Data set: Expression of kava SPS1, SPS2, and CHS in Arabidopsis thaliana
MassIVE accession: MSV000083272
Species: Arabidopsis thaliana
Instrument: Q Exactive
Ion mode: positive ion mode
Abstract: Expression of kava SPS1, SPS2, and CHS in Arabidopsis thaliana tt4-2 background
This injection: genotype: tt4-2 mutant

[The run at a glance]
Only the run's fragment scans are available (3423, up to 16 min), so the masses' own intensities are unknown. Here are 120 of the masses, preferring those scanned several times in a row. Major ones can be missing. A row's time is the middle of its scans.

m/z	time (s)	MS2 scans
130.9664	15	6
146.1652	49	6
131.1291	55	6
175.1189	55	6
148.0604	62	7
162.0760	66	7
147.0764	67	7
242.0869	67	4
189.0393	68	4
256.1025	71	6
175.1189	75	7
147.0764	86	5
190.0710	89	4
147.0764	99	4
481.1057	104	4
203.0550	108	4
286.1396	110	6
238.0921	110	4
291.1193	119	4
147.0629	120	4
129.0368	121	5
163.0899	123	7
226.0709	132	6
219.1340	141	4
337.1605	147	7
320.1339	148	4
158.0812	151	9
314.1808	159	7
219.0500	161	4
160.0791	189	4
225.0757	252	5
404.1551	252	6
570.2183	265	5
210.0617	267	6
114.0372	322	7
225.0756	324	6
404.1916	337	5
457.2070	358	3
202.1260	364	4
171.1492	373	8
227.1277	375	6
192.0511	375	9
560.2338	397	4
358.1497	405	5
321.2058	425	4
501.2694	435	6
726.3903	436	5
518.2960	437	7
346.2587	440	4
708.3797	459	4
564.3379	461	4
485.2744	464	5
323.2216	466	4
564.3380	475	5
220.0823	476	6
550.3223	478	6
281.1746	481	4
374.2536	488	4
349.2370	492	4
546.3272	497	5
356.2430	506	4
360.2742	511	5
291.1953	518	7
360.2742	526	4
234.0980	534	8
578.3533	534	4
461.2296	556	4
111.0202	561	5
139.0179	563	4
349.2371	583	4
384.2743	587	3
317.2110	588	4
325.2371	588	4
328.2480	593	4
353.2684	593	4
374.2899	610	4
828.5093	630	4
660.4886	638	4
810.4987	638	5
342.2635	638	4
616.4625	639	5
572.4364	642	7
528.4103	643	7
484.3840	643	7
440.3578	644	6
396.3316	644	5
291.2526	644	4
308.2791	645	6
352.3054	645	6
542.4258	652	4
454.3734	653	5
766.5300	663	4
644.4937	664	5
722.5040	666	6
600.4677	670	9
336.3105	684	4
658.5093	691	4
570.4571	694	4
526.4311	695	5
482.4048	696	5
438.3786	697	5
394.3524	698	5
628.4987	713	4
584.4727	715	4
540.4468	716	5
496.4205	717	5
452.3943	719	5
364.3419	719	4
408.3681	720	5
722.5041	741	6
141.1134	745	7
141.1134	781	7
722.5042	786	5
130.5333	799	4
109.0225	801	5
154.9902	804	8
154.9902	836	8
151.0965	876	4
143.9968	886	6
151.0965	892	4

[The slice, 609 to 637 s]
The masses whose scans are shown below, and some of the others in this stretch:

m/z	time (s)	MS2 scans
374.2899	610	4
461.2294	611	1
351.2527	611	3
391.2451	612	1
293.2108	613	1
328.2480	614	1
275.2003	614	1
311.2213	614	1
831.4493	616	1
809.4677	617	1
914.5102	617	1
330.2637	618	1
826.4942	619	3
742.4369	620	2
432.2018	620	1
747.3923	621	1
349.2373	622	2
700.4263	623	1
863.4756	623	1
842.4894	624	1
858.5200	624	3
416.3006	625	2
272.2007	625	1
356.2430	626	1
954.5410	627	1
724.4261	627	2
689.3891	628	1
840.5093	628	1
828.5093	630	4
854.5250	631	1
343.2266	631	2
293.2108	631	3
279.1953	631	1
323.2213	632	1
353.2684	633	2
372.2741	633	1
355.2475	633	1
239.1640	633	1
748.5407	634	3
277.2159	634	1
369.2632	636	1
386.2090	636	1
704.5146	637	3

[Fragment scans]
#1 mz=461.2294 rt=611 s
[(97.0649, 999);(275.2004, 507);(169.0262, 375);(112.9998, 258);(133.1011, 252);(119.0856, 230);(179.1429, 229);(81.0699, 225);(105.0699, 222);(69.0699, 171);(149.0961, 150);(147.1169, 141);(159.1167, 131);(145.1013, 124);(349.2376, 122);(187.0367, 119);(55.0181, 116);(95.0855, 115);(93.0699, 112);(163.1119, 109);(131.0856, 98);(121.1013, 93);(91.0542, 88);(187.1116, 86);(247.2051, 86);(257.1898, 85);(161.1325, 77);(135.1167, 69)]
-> Ion formula probably C25H29N6O3+. This spectrum alone may not be enough to confirm it. Estimated probability 0.63.
Peak assignments:
55.0181 = C3H3O+
69.0699 = C5H9+
81.0699 = C6H9+
91.0542 = C7H7+
93.0699 = C7H9+
95.0855 = C7H11+
97.0649 = C6H9O+
105.0699 = C8H9+
119.0856 = C9H11+
121.1013 = C9H13+
131.0856 = C10H11+
133.1011 = C10H13+
135.1167 = C10H15+
145.1013 = C11H13+
147.1169 = C11H15+
149.0961 = C10H13O+
159.1167 = C12H15+
161.1325 = C12H17+
163.1119 = C11H15O+
179.1429 = C12H19O+
187.1116 = C13H15O+
257.1898 = C18H25O+

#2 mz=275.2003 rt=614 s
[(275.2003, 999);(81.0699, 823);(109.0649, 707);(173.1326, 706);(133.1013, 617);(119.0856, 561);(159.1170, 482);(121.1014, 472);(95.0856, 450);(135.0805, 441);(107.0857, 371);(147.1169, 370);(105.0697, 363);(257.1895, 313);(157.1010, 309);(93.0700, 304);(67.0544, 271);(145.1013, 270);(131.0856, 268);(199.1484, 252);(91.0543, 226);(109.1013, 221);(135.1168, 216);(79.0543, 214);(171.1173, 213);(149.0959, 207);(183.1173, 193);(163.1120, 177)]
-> Composition C18H27O2+; not identified further. Estimated probability 1.00. Likely class: Fatty Acyls.
Peak assignments:
67.0544 = C5H7+
79.0543 = C6H7+
81.0699 = C6H9+
91.0543 = C7H7+
93.0700 = C7H9+
95.0856 = C7H11+
105.0697 = C8H9+
107.0857 = C8H11+
109.0649 = C7H9O+
109.1013 = C8H13+
119.0856 = C9H11+
121.1014 = C9H13+
131.0856 = C10H11+
133.1013 = C10H13+
135.0805 = C9H11O+
135.1168 = C10H15+
145.1013 = C11H13+
147.1169 = C11H15+
149.0959 = C10H13O+
157.1010 = C12H13+
159.1170 = C12H15+
163.1120 = C11H15O+
171.1173 = C13H15+
173.1326 = C13H17+
199.1484 = C15H19+ loss of C3H8O2
257.1895 = C18H25O+ loss of H2O
275.2003 = C18H27O2+ precursor

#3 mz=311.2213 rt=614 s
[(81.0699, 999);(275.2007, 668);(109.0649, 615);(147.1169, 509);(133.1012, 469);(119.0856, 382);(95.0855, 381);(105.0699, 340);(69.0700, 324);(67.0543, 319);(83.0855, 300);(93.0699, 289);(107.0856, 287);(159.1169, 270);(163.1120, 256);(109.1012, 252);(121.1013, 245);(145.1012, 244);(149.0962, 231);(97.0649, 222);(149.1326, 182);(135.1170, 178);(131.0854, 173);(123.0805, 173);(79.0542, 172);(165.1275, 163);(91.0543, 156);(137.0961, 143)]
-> Composition C18H31O4+; not identified further. Estimated probability 1.00.
Peak assignments:
67.0543 = C5H7+
69.0700 = C5H9+
79.0542 = C6H7+
81.0699 = C6H9+
83.0855 = C6H11+
91.0543 = C7H7+
93.0699 = C7H9+
95.0855 = C7H11+
97.0649 = C6H9O+
105.0699 = C8H9+
107.0856 = C8H11+
109.0649 = C7H9O+
109.1012 = C8H13+
119.0856 = C9H11+
121.1013 = C9H13+
123.0805 = C8H11O+
131.0854 = C10H11+
133.1012 = C10H13+
135.1170 = C10H15+
137.0961 = C9H13O+
145.1012 = C11H13+
147.1169 = C11H15+
149.0962 = C10H13O+
149.1326 = C11H17+
159.1169 = C12H15+
163.1120 = C11H15O+
165.1275 = C11H17O+
275.2007 = C18H27O2+ loss of 2 H2O

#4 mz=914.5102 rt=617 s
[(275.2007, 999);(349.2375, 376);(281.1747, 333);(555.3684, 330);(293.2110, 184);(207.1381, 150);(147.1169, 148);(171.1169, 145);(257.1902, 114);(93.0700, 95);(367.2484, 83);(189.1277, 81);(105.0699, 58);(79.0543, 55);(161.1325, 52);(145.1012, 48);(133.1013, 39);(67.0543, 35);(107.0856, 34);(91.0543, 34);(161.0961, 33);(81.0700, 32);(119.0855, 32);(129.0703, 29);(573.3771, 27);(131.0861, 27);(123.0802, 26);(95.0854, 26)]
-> Likely formula C46H72O17 ([M+NH4]+, ion C46H76NO17+). Estimated probability 0.87.
Peak assignments:
79.0543 = C6H7+
93.0700 = C7H9+
105.0699 = C8H9+
145.1012 = C11H13+
147.1169 = C11H15+
161.1325 = C12H17+
171.1169 = C13H15+
189.1277 = C13H17O+
207.1381 = C13H19O2+
257.1902 = C18H25O+
275.2007 = C18H27O2+
281.1747 = C16H25O4+
293.2110 = C18H29O3+
349.2375 = C21H33O4+
367.2484 = C21H35O5+
555.3684 = C34H51O6+

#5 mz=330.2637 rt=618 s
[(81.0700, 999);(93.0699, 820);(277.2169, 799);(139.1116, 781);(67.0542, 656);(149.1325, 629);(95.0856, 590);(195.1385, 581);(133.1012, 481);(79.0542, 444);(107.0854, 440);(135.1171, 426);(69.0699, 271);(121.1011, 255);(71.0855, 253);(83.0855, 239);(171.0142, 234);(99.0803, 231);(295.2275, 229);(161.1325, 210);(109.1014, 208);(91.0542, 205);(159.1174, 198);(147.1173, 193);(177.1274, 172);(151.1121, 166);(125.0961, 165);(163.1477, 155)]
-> Likely formula C18H32O4 ([M+NH4]+, ion C18H36NO4+). Estimated probability 0.95.
Peak assignments:
67.0542 = C5H7+
69.0699 = C5H9+
71.0855 = C5H11+
79.0542 = C6H7+
81.0700 = C6H9+
83.0855 = C6H11+
91.0542 = C7H7+
93.0699 = C7H9+
95.0856 = C7H11+
99.0803 = C6H11O+
107.0854 = C8H11+
109.1014 = C8H13+
121.1011 = C9H13+
125.0961 = C8H13O+
133.1012 = C10H13+
135.1171 = C10H15+
139.1116 = C9H15O+
147.1173 = C11H15+
149.1325 = C11H17+
151.1121 = C10H15O+
159.1174 = C12H15+
161.1325 = C12H17+
163.1477 = C12H19+
177.1274 = C12H17O+
277.2169 = C18H29O2+ loss of 2 H2O + NH3
295.2275 = C18H31O3+ loss of H2O + NH3

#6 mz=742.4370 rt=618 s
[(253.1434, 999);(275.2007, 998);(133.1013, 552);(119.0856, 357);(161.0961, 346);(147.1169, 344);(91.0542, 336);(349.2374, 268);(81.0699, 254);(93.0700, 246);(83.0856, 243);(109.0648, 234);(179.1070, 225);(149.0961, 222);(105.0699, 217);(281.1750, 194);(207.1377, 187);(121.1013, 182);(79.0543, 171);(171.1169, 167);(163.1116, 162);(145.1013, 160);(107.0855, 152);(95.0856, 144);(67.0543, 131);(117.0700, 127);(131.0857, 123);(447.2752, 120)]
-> Likely formula C38H60O13 ([M+NH4]+, ion C38H64NO13+). Estimated probability 0.95.
Peak assignments:
67.0543 = C5H7+
79.0543 = C6H7+
81.0699 = C6H9+
83.0856 = C6H11+
91.0542 = C7H7+
93.0700 = C7H9+
95.0856 = C7H11+
105.0699 = C8H9+
107.0855 = C8H11+
109.0648 = C7H9O+
117.0700 = C9H9+
119.0856 = C9H11+
121.1013 = C9H13+
131.0857 = C10H11+
133.1013 = C10H13+
145.1013 = C11H13+
147.1169 = C11H15+
149.0961 = C10H13O+
161.0961 = C11H13O+
163.1116 = C11H15O+
171.1169 = C13H15+
179.1070 = C11H15O2+
207.1377 = C13H19O2+
253.1434 = C14H21O4+
275.2007 = C18H27O2+
281.1750 = C16H25O4+
349.2374 = C21H33O4+
447.2752 = C26H39O6+

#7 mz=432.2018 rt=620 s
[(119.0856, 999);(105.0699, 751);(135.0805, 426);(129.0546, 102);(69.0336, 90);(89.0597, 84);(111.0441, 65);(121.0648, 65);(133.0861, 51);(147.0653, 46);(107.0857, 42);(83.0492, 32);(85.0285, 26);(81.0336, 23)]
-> The ion is best explained as C23H30NO7+.
Peak assignments:
69.0336 = C4H5O+
89.0597 = C4H9O2+
105.0699 = C8H9+
107.0857 = C8H11+
111.0441 = C6H7O2+
119.0856 = C9H11+
121.0648 = C8H9O+
129.0546 = C6H9O3+
133.0861 = C6H13O3+
135.0805 = C9H11O+
147.0653 = C6H11O4+

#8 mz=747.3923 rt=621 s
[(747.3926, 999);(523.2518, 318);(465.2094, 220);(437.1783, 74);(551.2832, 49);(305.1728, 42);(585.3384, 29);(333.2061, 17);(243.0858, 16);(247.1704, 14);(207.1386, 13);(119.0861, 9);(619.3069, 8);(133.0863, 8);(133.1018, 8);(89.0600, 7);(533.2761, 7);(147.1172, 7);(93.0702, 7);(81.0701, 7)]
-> Comes out with scan 6, and together they fit one molecule, C38H60O13, as [M+NH4]+ there and [M+Na]+ here. The ion is then C38H60NaO13+.
Peak assignments:
207.1386 = C13H19O2+
243.0858 = C11H15O6+
305.1728 = C16H26NaO4+
333.2061 = C20H29O4+
437.1783 = C20H30NaO9+
465.2094 = C22H34NaO9+
523.2518 = C25H40NaO10+
551.2832 = C27H44NaO10+
585.3384 = C32H50NaO8+
747.3926 = C38H60NaO13+ precursor

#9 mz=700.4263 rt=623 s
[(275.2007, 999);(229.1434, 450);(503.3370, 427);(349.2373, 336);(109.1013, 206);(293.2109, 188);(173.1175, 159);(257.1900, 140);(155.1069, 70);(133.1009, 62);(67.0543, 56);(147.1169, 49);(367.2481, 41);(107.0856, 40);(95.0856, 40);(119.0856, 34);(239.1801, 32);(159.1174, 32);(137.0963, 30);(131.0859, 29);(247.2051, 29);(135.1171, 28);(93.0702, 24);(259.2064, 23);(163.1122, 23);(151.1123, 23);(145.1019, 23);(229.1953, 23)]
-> Likely formula C36H58O12 ([M+NH4]+, ion C36H62NO12+). Estimated probability 0.93.
Peak assignments:
67.0543 = C5H7+
95.0856 = C7H11+
107.0856 = C8H11+
109.1013 = C8H13+
133.1009 = C10H13+
147.1169 = C11H15+
155.1069 = C9H15O2+
173.1175 = C9H17O3+
229.1434 = C12H21O4+
257.1900 = C18H25O+
275.2007 = C18H27O2+
293.2109 = C18H29O3+
349.2373 = C21H33O4+
367.2481 = C21H35O5+
503.3370 = C30H47O6+

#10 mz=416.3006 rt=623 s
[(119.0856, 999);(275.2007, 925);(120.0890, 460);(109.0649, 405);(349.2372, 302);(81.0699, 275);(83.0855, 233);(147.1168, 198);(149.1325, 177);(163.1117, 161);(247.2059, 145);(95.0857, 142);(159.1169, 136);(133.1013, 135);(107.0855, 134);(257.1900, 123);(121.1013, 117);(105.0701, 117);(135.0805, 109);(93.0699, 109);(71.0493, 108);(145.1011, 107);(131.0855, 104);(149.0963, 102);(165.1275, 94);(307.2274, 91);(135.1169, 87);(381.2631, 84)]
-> Likely formula C22H38O6 ([M+NH4]+, ion C22H42NO6+). Estimated probability 0.80.
Peak assignments:
71.0493 = C4H7O+
81.0699 = C6H9+
83.0855 = C6H11+
93.0699 = C7H9+
95.0857 = C7H11+
105.0701 = C8H9+
107.0855 = C8H11+
109.0649 = C7H9O+
119.0856 = C9H11+
121.1013 = C9H13+
131.0855 = C10H11+
133.1013 = C10H13+
135.0805 = C9H11O+
135.1169 = C10H15+
145.1011 = C11H13+
147.1168 = C11H15+
149.0963 = C10H13O+
149.1325 = C11H17+
159.1169 = C12H15+
163.1117 = C11H15O+
165.1275 = C11H17O+
307.2274 = C19H31O3+
349.2372 = C21H33O4+
381.2631 = C22H37O5+ loss of H2O + NH3

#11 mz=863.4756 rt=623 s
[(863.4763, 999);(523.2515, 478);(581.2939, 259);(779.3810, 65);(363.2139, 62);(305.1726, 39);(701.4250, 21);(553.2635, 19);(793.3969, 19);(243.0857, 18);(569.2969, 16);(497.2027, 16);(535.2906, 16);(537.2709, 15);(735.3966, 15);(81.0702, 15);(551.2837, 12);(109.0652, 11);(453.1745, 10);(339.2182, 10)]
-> Ion formula probably C44H72NaO15+. Estimated probability 0.64.
Peak assignments:
305.1726 = C16H26NaO4+
363.2139 = C19H32NaO5+
523.2515 = C25H40NaO10+
581.2939 = C28H46NaO11+
779.3810 = C38H60NaO15+ loss of C6H12
863.4763 = C44H72NaO15+ precursor

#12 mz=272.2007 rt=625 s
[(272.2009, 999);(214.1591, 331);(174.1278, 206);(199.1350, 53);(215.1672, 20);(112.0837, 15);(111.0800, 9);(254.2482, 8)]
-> Ion formula probably C18H26NO+. Estimated probability 0.84.
Peak assignments:
174.1278 = C12H16N+ loss of C6H10O
199.1350 = C14H17N+•
214.1591 = C15H20N+ loss of C3H6O
272.2009 = C18H26NO+ precursor

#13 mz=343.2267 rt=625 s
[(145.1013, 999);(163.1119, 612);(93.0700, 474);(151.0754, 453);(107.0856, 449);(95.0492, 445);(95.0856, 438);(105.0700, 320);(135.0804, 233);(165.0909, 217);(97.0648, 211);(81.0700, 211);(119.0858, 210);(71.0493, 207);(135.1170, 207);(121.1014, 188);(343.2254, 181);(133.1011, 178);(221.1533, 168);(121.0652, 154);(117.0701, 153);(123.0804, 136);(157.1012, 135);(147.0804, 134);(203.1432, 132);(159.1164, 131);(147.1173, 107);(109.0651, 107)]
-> Composition C22H31O3+; not identified further. Estimated probability 1.00.
Peak assignments:
71.0493 = C4H7O+
81.0700 = C6H9+
93.0700 = C7H9+
95.0492 = C6H7O+
95.0856 = C7H11+
97.0648 = C6H9O+
105.0700 = C8H9+
107.0856 = C8H11+
109.0651 = C7H9O+
117.0701 = C9H9+
119.0858 = C9H11+
121.0652 = C8H9O+
121.1014 = C9H13+
123.0804 = C8H11O+
133.1011 = C10H13+
135.0804 = C9H11O+
135.1170 = C10H15+
145.1013 = C11H13+
147.0804 = C10H11O+
147.1173 = C11H15+
151.0754 = C9H11O2+
157.1012 = C12H13+
159.1164 = C12H15+
163.1119 = C11H15O+
165.0909 = C10H13O2+
203.1432 = C14H19O+
221.1533 = C14H21O2+
343.2254 = C22H31O3+ precursor

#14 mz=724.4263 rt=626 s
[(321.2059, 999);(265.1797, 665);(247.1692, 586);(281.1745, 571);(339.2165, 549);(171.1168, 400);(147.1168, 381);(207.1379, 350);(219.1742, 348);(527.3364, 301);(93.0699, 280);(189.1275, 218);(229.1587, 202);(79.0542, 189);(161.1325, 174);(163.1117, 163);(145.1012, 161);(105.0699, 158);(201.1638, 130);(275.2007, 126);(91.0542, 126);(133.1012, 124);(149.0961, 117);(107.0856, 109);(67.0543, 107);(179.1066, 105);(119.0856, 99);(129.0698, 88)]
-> Likely formula C38H58O12 ([M+NH4]+, ion C38H62NO12+). Estimated probability 0.93.
Peak assignments:
67.0543 = C5H7+
79.0542 = C6H7+
91.0542 = C7H7+
93.0699 = C7H9+
105.0699 = C8H9+
107.0856 = C8H11+
119.0856 = C9H11+
129.0698 = C10H9+
133.1012 = C10H13+
145.1012 = C11H13+
147.1168 = C11H15+
149.0961 = C10H13O+
161.1325 = C12H17+
163.1117 = C11H15O+
171.1168 = C13H15+
179.1066 = C11H15O2+
189.1275 = C13H17O+
201.1638 = C15H21+
207.1379 = C13H19O2+
219.1742 = C15H23O+
229.1587 = C16H21O+
247.1692 = C16H23O2+
265.1797 = C16H25O3+
275.2007 = C18H27O2+
281.1745 = C16H25O4+
321.2059 = C19H29O4+
339.2165 = C19H31O5+
527.3364 = C32H47O6+

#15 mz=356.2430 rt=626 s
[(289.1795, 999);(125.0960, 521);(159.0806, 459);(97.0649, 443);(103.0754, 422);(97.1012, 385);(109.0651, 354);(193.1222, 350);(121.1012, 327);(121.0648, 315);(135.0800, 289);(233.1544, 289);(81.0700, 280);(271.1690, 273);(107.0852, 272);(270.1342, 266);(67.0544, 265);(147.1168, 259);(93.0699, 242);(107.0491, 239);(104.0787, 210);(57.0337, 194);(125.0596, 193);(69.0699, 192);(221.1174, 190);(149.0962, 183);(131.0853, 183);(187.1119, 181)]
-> Composition C19H34NO5+; not identified further. Estimated probability 0.99.
Peak assignments:
57.0337 = C3H5O+
67.0544 = C5H7+
69.0699 = C5H9+
81.0700 = C6H9+
93.0699 = C7H9+
97.0649 = C6H9O+
97.1012 = C7H13+
103.0754 = C5H11O2+
107.0491 = C7H7O+
107.0852 = C8H11+
109.0651 = C7H9O+
121.0648 = C8H9O+
121.1012 = C9H13+
125.0596 = C7H9O2+
125.0960 = C8H13O+
131.0853 = C10H11+
135.0800 = C9H11O+
147.1168 = C11H15+
149.0962 = C10H13O+
159.0806 = C11H11O+
187.1119 = C13H15O+
193.1222 = C12H17O2+
270.1342 = C13H20NO5+ loss of C6H14
271.1690 = C18H23O2+
289.1795 = C18H25O3+

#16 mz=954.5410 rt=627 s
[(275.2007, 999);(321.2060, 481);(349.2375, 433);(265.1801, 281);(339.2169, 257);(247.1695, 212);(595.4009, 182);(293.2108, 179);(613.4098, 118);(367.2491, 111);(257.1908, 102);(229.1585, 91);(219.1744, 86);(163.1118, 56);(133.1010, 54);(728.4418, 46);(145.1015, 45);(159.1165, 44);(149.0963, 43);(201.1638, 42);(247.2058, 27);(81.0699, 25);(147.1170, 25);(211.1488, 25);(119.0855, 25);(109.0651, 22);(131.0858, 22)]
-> Likely formula C49H76O17 ([M+NH4]+, ion C49H80NO17+). Estimated probability 0.99.
Structure candidates for C49H76O17 [M+NH4]+, most likely first:
arabidopside C, CCC=CCC1C(=O)C=CC1CCCCCCCC(=O)OCC(COC1OC(COC2OC(CO)C(O)C(O)C2O)C(O)C(O)C1O)OC(=O)CCCCCC1C=CC(=O)C1CC=CCC: 43%
CCC=CCC1C(=O)C=CC1CCCCCCCC(=O)OC(COC(=O)CCCCCC1C=CC(=O)C1CC=CCC)COC1OC(COC2OC(CO)C(O)C(O)C2O)C(O)C(O)C1O: 13%
other: 44%
Peak assignments:
133.1010 = C10H13+
145.1015 = C11H13+
149.0963 = C10H13O+
159.1165 = C12H15+
163.1118 = C11H15O+
201.1638 = C15H21+
219.1744 = C15H23O+
229.1585 = C16H21O+
247.1695 = C16H23O2+
257.1908 = C18H25O+
265.1801 = C16H25O3+
275.2007 = C18H27O2+
293.2108 = C18H29O3+
321.2060 = C19H29O4+
339.2169 = C19H31O5+
349.2375 = C21H33O4+
367.2491 = C21H35O5+
595.4009 = C37H55O6+
613.4098 = C37H57O7+
728.4418 = C34H66NO15+

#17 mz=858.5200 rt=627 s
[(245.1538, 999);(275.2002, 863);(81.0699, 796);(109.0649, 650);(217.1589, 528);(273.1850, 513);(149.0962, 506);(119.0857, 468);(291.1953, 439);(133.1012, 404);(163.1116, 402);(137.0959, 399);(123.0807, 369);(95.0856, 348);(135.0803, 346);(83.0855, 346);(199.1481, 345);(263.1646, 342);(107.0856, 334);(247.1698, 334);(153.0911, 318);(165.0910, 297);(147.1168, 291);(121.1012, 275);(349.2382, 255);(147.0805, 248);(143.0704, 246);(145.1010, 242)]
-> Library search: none. No confident formula. Small ions: 165.0910 C10H13O2+, 163.1116 C11H15O+, 153.0911 C9H13O2+, 149.0962 C10H13O+, 147.1168 C11H15+, 145.1010 C11H13+, 143.0704 C7H11O3+, 137.0959 C9H13O+, 135.0803 C9H11O+, 133.1012 C10H13+, 123.0807 C8H11O+, 121.1012 C9H13+, 119.0857 C9H11+, 109.0649 C7H9O+, 107.0856 C8H11+, 95.0856 C7H11+, 83.0855 C6H11+, 81.0699 C6H9+.

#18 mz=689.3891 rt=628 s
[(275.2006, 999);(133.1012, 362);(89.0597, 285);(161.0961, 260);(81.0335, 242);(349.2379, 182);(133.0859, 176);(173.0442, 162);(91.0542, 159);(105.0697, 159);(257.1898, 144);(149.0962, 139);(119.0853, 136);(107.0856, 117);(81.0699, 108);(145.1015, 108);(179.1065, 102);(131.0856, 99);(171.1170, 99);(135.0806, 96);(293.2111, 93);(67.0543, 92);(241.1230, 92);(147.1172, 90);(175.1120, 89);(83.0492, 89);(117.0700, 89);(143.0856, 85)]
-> Appears at about the same time as scan 14, and the two masses fit one molecule, C38H58O12, as [M+NH4]+ there and [M+H-H2O]+ here. So this ion is probably C38H57O11+.
Peak assignments:
67.0543 = C5H7+
81.0335 = C5H5O+
81.0699 = C6H9+
83.0492 = C5H7O+
91.0542 = C7H7+
105.0697 = C8H9+
107.0856 = C8H11+
117.0700 = C9H9+
119.0853 = C9H11+
131.0856 = C10H11+
133.1012 = C10H13+
135.0806 = C9H11O+
143.0856 = C11H11+
145.1015 = C11H13+
147.1172 = C11H15+
149.0962 = C10H13O+
161.0961 = C11H13O+
171.1170 = C13H15+
173.0442 = C7H9O5+
175.1120 = C12H15O+
179.1065 = C11H15O2+
241.1230 = C16H17O2+
257.1898 = C18H25O+
275.2006 = C18H27O2+
293.2111 = C18H29O3+
349.2379 = C21H33O4+

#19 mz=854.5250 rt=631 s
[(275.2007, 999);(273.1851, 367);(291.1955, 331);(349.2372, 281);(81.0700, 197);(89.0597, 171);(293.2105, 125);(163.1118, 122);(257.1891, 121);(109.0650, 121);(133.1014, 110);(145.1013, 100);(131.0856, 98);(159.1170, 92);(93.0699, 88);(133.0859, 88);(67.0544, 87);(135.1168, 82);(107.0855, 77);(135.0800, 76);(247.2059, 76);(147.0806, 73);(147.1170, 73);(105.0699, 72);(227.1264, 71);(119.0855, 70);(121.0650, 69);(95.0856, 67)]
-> Ion formula probably C45H76NO14+. Estimated probability 0.59.
Peak assignments:
67.0544 = C5H7+
81.0700 = C6H9+
89.0597 = C4H9O2+
93.0699 = C7H9+
95.0856 = C7H11+
105.0699 = C8H9+
107.0855 = C8H11+
109.0650 = C7H9O+
119.0855 = C9H11+
121.0650 = C8H9O+
131.0856 = C10H11+
133.0859 = C6H13O3+
133.1014 = C10H13+
135.0800 = C9H11O+
135.1168 = C10H15+
145.1013 = C11H13+
147.0806 = C10H11O+
147.1170 = C11H15+
159.1170 = C12H15+
163.1118 = C11H15O+
247.2059 = C17H27O+
257.1891 = C18H25O+
273.1851 = C18H25O2+
275.2007 = C18H27O2+
291.1955 = C18H27O3+
293.2105 = C18H29O3+
349.2372 = C21H33O4+

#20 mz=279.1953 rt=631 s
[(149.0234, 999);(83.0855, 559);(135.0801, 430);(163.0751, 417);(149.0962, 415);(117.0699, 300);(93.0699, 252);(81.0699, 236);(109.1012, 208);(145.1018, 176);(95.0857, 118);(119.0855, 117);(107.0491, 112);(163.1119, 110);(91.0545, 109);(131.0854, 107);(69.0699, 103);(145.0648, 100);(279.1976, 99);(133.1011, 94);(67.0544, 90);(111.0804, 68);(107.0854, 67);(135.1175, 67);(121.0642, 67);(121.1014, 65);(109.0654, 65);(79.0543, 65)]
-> Composition C17H27O3+; not identified further. Estimated probability 0.99.
Peak assignments:
67.0544 = C5H7+
69.0699 = C5H9+
79.0543 = C6H7+
81.0699 = C6H9+
83.0855 = C6H11+
91.0545 = C7H7+
93.0699 = C7H9+
95.0857 = C7H11+
107.0491 = C7H7O+
107.0854 = C8H11+
109.0654 = C7H9O+
109.1012 = C8H13+
111.0804 = C7H11O+
117.0699 = C9H9+
119.0855 = C9H11+
121.0642 = C8H9O+
121.1014 = C9H13+
131.0854 = C10H11+
133.1011 = C10H13+
135.0801 = C9H11O+
135.1175 = C10H15+
145.0648 = C10H9O+
145.1018 = C11H13+
149.0962 = C10H13O+
163.0751 = C10H11O2+
163.1119 = C11H15O+
279.1976 = C17H27O3+ precursor

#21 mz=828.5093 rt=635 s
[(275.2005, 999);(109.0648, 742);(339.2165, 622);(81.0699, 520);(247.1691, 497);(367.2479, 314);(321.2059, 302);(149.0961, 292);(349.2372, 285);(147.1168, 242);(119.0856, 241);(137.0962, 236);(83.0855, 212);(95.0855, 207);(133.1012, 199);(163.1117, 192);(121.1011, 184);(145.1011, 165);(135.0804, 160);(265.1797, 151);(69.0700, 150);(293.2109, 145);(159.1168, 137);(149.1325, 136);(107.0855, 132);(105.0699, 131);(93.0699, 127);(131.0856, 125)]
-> Ion formula probably C43H74NO14+. Another ion of the same compound would help confirm this. Estimated probability 0.75.
Peak assignments:
69.0700 = C5H9+
81.0699 = C6H9+
83.0855 = C6H11+
93.0699 = C7H9+
95.0855 = C7H11+
105.0699 = C8H9+
107.0855 = C8H11+
109.0648 = C7H9O+
119.0856 = C9H11+
121.1011 = C9H13+
131.0856 = C10H11+
133.1012 = C10H13+
135.0804 = C9H11O+
137.0962 = C9H13O+
145.1011 = C11H13+
147.1168 = C11H15+
149.0961 = C10H13O+
149.1325 = C11H17+
159.1168 = C12H15+
163.1117 = C11H15O+
247.1691 = C16H23O2+
265.1797 = C16H25O3+
275.2005 = C18H27O2+
293.2109 = C18H29O3+
321.2059 = C19H29O4+
339.2165 = C19H31O5+
349.2372 = C21H33O4+
367.2479 = C21H35O5+

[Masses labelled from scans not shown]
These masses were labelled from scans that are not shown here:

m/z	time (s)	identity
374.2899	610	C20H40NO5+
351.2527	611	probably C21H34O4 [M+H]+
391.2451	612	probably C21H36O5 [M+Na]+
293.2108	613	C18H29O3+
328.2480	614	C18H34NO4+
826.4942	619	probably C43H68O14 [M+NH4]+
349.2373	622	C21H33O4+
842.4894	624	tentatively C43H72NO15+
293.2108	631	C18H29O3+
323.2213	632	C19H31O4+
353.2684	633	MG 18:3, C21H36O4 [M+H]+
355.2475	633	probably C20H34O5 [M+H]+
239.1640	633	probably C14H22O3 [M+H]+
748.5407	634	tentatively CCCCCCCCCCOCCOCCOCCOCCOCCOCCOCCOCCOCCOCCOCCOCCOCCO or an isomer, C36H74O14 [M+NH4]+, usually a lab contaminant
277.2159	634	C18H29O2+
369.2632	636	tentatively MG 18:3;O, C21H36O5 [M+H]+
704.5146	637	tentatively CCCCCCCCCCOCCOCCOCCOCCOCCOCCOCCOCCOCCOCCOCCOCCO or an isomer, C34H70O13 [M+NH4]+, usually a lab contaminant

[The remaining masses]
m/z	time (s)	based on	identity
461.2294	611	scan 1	tentatively C25H29N6O3+
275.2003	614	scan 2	C18H27O2+
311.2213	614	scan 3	C18H31O4+
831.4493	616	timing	probably [M+Na]+ of the molecule that gives 826.4942 (C43H68O14)
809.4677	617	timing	probably [M+H]+ of the molecule that gives 826.4942 (C43H68O14)
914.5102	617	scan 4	probably C46H72O17 [M+NH4]+
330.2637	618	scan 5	probably C18H32O4 [M+NH4]+
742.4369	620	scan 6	probably C38H60O13 [M+NH4]+
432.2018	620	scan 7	C23H30NO7+
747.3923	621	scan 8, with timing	probably [M+Na]+ of the molecule that gives 742.4369 (C38H60O13)
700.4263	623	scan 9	probably C36H58O12 [M+NH4]+
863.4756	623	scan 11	tentatively C44H72NaO15+
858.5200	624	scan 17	unknown
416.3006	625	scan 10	probably C22H38O6 [M+NH4]+
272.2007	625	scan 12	tentatively C18H26NO+
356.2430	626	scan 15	C19H34NO5+
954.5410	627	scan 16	probably C49H76O17 [M+NH4]+
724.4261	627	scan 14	probably C38H58O12 [M+NH4]+
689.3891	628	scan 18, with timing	probably [M+H-H2O]+ of the molecule that gives 724.4261 (C38H58O12)
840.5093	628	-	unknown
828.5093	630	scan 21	tentatively C43H74NO14+
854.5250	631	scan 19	tentatively C45H76NO14+
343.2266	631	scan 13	C22H31O3+
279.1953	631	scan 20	C17H27O3+
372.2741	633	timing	probably [M+NH4]+ of the molecule that gives 355.2475 (C20H34O5)
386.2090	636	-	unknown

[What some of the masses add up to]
- At 619 s, 3 masses probably come from one molecule, C43H68O14: 826.4942 [M+NH4]+, 809.4677 [M+H]+ and 831.4493 [M+Na]+.
- At 620 s, 2 masses probably come from one molecule, C38H60O13: 742.4369 [M+NH4]+ and 747.3923 [M+Na]+.
- At 627 s, 2 masses probably come from one molecule, C38H58O12: 724.4261 [M+NH4]+ and 689.3891 [M+H-H2O]+.
- At 633 s, 2 masses probably come from one molecule, C20H34O5: 355.2475 [M+H]+ and 372.2741 [M+NH4]+.